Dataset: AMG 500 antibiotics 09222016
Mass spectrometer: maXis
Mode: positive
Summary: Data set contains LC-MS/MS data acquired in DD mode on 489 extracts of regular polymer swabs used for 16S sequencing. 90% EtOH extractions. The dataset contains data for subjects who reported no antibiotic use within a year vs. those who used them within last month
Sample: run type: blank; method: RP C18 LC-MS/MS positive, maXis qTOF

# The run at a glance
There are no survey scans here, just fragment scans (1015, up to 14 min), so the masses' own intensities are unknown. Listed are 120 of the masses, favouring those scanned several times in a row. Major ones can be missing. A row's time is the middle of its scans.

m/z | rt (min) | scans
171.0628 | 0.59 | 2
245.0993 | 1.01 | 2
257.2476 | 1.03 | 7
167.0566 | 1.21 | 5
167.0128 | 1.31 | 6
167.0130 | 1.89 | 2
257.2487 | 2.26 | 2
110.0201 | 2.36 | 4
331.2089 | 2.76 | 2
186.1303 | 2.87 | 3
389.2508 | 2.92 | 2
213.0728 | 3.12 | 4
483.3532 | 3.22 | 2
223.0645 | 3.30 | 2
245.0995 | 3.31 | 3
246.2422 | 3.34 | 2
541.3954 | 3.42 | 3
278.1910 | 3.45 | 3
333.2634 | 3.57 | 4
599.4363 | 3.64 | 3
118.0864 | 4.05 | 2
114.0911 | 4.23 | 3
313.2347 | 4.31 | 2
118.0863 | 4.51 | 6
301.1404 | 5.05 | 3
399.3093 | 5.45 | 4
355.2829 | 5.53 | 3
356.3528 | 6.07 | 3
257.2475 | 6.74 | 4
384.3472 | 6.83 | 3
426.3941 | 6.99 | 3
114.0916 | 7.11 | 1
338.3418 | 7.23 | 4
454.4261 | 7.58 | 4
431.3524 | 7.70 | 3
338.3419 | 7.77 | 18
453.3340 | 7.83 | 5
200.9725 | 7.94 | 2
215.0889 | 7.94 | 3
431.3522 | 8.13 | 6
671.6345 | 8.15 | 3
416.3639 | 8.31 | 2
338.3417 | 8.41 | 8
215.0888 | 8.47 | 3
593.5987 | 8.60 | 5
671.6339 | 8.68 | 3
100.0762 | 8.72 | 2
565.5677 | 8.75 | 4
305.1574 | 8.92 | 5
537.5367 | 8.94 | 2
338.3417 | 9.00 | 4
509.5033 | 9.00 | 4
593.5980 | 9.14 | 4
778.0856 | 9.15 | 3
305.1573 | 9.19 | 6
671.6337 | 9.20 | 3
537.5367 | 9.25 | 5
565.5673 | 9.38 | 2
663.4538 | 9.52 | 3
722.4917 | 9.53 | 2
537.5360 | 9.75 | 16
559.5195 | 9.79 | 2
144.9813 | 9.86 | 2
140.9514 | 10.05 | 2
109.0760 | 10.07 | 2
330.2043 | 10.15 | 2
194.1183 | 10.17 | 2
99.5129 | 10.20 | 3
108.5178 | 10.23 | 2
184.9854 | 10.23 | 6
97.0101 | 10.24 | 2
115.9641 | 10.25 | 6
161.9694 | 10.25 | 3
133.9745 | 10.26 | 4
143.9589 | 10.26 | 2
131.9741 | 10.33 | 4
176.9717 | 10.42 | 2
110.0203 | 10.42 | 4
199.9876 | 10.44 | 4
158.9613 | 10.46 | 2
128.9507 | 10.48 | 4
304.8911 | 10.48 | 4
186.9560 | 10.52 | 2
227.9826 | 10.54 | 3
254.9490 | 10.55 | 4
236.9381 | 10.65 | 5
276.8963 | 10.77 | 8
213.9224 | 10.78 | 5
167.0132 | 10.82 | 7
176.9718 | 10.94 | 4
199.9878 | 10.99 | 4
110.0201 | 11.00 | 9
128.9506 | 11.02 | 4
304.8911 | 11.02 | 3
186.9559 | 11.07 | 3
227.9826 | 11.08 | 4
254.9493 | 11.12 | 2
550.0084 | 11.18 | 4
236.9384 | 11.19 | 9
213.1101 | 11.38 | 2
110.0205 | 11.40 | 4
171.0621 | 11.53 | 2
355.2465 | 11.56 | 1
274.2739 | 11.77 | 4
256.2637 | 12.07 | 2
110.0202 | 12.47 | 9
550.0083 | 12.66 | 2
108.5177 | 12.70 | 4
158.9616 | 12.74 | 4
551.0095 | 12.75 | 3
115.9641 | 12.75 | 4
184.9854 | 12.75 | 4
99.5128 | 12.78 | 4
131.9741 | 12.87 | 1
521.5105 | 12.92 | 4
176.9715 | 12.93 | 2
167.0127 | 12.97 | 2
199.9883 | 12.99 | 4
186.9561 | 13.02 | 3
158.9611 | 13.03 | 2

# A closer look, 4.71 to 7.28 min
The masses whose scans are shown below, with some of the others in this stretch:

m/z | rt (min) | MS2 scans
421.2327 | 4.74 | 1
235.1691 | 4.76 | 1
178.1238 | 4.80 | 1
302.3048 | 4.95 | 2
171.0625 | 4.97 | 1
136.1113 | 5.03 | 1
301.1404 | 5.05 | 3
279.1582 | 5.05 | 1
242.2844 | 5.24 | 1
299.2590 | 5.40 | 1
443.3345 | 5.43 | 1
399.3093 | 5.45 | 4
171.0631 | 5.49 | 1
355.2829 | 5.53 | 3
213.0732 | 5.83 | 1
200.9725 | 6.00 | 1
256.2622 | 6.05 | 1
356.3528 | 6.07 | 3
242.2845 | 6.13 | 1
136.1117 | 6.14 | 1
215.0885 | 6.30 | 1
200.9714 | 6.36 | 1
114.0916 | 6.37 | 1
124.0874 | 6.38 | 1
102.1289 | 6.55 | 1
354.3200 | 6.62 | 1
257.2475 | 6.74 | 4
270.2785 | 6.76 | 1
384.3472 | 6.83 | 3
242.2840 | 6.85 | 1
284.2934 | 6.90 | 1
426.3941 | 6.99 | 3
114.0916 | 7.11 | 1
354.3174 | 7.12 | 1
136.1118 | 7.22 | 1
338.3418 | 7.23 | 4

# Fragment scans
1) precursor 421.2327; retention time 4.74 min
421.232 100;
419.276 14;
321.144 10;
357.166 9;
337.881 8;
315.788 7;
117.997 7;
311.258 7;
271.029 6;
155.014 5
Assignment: Best ion formula, uncertain: C18H39NaO7P+.

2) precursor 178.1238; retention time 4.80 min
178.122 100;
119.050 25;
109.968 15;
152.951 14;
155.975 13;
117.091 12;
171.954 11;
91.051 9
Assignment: The ion is C11H16NO+. A better scan would help confirm this.

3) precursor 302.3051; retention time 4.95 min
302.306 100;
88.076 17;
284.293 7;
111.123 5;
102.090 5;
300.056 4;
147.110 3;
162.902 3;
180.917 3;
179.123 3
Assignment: Likely formula C18H39NO2 ([M+H]+, ion C18H40NO2+).
Ranked candidates:
- 2,2'-(Tetradecylimino)diethanol, CCCCCCCCCCCCCCN(CCO)CCO as [M+H]+: 0.28
- stearic acid, CCCCCCCCCCCCCCCCCC(=O)O as [M+NH4]+: 0.09
- other: 0.63
Peak formulas, by exact mass:
- 88.076: C4H10NO+
- 102.090: C5H12NO+
- 284.293: C18H38NO+ (loss of H2O)
- 302.306: precursor

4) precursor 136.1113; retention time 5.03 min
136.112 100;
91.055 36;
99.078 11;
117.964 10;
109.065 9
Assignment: Best ion formula, uncertain: C9H14N+.
Peak formulas, by exact mass:
- 91.055: C7H7+ (loss of C2H7N)
- 136.112: precursor

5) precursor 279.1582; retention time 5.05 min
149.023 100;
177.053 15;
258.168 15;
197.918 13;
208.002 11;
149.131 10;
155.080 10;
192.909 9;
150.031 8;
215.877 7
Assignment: Tentatively Dibutyl phthalate, CCCCOC(=O)c1ccccc1C(=O)OCCCC or a related isomer (C16H22O4, [M+H]+). Likely class: Benzene and substituted derivatives.
Ranked candidates for C16H22O4 [M+H]+:
- Dibutyl phthalate, CCCCOC(=O)c1ccccc1C(=O)OCCCC: 0.19
- Octyl hydrogen phthalate, CCCCCCCCOC(=O)c1ccccc1C(=O)O: 0.04
- other: 0.77
Peak formulas, by exact mass:
- 149.023: C8H5O3+
- 149.131: C11H17+

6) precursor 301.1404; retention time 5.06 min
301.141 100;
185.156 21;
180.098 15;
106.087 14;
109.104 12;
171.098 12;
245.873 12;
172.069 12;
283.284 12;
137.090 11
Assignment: Appears at about the same time as scan 5, and together they fit one molecule, C16H22O4, as [M+H]+ there and [M+Na]+ here. That would make the ion C16H22NaO4+.

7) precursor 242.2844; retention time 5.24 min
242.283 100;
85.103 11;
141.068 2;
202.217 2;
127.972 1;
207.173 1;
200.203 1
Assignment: The ion is C16H36N+. A better scan would help confirm this.

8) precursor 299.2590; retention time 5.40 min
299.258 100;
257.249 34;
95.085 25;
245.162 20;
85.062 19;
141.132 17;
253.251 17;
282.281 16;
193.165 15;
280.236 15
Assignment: The ion is C18H35O3+.

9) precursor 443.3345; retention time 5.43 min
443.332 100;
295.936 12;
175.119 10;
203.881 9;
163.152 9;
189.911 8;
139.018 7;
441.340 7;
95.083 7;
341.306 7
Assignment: The ion is C23H48NaO6+. This ion alone may not settle the call.

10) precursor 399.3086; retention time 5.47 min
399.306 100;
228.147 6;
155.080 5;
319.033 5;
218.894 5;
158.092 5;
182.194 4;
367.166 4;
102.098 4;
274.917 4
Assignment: Best ion formula, uncertain: C21H44NaO5+. This ion alone may not settle the call.

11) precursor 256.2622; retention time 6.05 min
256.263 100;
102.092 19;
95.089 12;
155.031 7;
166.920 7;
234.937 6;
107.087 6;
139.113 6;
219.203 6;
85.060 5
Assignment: Best ion formula, uncertain: C16H34NO+. A better scan would help confirm this.

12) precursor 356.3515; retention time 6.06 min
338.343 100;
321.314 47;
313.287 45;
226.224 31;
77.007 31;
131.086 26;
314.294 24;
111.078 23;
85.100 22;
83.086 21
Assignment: The ion is C22H46NO2+. Some main peaks are unassigned, so the spectrum may be mixed.

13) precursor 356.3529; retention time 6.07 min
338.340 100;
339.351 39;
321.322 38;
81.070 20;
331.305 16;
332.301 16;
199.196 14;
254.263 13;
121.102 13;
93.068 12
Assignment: Likely formula C22H45NO2 ([M+H]+, ion C22H46NO2+).
Peak formulas, by exact mass:
- 81.070: C6H9+
- 121.102: C9H13+
- 338.340: C22H44NO+ (loss of H2O)

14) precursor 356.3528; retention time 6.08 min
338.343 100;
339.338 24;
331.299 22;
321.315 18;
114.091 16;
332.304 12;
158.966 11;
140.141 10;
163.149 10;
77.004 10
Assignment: The ion is C22H46NO2+.
Peak formulas, by exact mass:
- 114.091: C6H12NO+
- 321.315: C22H41O+ (loss of H2O + NH3)
- 338.343: C22H44NO+ (loss of H2O)

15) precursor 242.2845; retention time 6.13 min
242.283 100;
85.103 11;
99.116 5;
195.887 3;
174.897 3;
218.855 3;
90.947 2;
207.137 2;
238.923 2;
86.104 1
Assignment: The ion is C16H36N+.

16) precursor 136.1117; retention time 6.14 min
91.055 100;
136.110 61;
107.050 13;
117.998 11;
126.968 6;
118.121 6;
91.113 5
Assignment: Neutral losses: C2H7N to 91.055. Candidate ion formulas, none certain: C9H14N+, score 0.64. Top candidate: [M+H]+ of C9H13N.

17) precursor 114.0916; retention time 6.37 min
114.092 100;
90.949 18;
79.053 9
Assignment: Best ion formula, uncertain: C6H12NO+. Possibly formed in the source.

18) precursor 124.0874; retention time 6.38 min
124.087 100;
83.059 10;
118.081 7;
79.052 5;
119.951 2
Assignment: Best ion formula, uncertain: C6H10N3+. A better scan would help confirm this.

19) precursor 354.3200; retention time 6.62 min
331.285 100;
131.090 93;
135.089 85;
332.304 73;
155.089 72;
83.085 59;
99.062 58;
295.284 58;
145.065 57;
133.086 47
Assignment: Unknown.

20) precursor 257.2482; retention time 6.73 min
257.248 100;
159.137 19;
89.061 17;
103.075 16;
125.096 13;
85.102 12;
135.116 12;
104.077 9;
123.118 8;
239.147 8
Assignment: Likely formula C16H32O2 ([M+H]+, ion C16H33O2+).

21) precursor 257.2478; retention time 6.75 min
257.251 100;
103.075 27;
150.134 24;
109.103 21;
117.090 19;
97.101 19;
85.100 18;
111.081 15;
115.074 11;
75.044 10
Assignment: No annotation.

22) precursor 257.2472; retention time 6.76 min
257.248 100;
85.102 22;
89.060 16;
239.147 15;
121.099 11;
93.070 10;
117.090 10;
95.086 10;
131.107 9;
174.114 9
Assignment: The ion is C16H33O2+.

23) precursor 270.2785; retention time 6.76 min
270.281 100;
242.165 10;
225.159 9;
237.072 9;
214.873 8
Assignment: Best ion formula, uncertain: C17H36NO+.

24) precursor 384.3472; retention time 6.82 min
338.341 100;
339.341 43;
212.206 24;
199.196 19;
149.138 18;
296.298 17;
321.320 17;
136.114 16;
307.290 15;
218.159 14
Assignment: The ion is C23H46NO3+. Some main peaks are unassigned, so the spectrum may be mixed.

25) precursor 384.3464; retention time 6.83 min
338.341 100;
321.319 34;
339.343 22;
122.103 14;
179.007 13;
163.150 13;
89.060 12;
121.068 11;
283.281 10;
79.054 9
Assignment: The ion is C23H46NO3+.

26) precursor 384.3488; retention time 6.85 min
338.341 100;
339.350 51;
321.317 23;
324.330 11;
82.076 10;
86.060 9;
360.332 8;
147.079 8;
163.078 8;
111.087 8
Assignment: Best ion formula, uncertain: C23H46NO3+.
Peak formulas, by exact mass:
- 86.060: C4H8NO+
- 338.341: C22H44NO+ (loss of CH2O2)

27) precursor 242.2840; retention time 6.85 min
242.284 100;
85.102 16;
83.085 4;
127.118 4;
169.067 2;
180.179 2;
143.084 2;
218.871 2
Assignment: The ion is C16H36N+. Likely class: Organonitrogen compounds.
Peak formulas, by exact mass:
- 83.085: C6H11+
- 85.102: C6H13+
- 242.284: precursor

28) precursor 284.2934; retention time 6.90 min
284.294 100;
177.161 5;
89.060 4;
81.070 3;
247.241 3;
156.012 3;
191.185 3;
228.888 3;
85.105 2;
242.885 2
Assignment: Best ion formula, uncertain: C18H38NO+. A better scan would help confirm this.

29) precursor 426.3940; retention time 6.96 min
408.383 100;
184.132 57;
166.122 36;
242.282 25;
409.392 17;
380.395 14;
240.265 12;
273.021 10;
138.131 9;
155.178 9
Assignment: The ion is C26H52NO3+. A better scan would help confirm this.
Peak formulas, by exact mass:
- 166.122: C10H16NO+
- 408.383: C26H50NO2+ (loss of H2O)

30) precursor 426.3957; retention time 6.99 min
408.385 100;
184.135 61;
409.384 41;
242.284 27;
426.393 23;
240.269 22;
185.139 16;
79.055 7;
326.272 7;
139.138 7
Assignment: The ion is C26H52NO3+. A better scan would help confirm this.
Peak formulas, by exact mass:
- 79.055: C6H7+
- 240.269: C16H34N+
- 242.284: C16H36N+
- 408.385: C26H50NO2+ (loss of H2O)
- 426.393: precursor

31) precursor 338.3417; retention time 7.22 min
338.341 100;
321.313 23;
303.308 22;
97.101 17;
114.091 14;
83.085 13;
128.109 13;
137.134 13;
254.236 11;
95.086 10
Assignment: Probably FA 22:1 amide, C22H43NO, as [M+H]+.

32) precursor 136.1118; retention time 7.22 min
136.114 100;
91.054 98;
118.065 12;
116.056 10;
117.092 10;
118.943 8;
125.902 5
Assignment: Neutral losses: C2H7N to 91.054. Candidate ion formulas, none certain: C9H14N+, score 0.32.

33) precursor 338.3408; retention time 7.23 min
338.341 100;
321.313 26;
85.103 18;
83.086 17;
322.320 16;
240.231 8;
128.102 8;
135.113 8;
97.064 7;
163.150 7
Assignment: The ion is C22H44NO+.

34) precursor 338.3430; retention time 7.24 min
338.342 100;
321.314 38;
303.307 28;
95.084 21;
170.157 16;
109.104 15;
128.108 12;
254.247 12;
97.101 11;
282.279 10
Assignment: Probably FA 22:1 amide, C22H43NO, as [M+H]+.

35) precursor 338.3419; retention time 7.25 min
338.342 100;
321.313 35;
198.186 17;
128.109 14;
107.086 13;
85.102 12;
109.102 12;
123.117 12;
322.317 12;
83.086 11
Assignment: The ion is C22H44NO+.

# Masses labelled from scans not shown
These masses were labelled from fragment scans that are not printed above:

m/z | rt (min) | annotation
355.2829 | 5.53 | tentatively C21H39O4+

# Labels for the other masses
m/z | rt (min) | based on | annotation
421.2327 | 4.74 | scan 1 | tentatively C18H39NaO7P+
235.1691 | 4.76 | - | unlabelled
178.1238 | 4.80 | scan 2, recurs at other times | probably C11H16NO+ (perhaps background, or a peak's tail)
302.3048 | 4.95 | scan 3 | probably C18H39NO2 [M+H]+
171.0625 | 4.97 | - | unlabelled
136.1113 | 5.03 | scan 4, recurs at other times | tentatively C9H14N+ (perhaps background, or a peak's tail)
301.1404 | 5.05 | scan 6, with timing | probably [M+Na]+ of the molecule that gives 279.1582 (tentatively Dibutyl phthalate or an isomer), usually a lab contaminant
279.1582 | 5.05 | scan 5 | tentatively Dibutyl phthalate or an isomer, C16H22O4 [M+H]+, usually a lab contaminant
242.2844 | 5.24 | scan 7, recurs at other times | probably C16H36N+ (perhaps background, or a peak's tail)
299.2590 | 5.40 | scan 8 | probably C18H35O3+
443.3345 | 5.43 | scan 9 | probably C23H48NaO6+
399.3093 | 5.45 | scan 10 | tentatively C21H44NaO5+
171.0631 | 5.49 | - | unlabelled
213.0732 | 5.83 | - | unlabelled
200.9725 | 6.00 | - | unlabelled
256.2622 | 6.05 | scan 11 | tentatively C16H34NO+
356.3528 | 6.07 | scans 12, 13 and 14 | probably C22H45NO2 [M+H]+
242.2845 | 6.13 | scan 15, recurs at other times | probably C16H36N+ (perhaps background, or a peak's tail)
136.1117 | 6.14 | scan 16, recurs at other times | unlabelled (perhaps background, or a peak's tail)
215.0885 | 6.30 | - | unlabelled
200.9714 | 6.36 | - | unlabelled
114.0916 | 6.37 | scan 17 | tentatively C6H12NO+
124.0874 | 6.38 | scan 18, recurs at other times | tentatively C6H10N3+ (perhaps background, or a peak's tail)
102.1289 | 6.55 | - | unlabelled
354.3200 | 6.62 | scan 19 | unlabelled
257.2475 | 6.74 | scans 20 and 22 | probably C16H32O2 [M+H]+
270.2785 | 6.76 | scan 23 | tentatively C17H36NO+
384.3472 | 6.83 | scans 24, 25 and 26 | probably C23H46NO3+ (the spectrum may be mixed)
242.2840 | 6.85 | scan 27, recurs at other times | C16H36N+ (perhaps background, or a peak's tail)
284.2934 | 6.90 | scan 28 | tentatively C18H38NO+
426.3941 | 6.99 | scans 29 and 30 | probably C26H52NO3+
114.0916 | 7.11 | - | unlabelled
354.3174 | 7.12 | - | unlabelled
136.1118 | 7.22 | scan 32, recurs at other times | unlabelled (perhaps background, or a peak's tail)
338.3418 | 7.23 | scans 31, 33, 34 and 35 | likely FA 22:1 amide, C22H43NO [M+H]+, usually a lab contaminant

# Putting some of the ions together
- At 5.05 min, 2 masses probably come from one molecule, tentatively Dibutyl phthalate or an isomer (C16H22O4), usually a lab contaminant: 279.1582 [M+H]+ and 301.1404 [M+Na]+.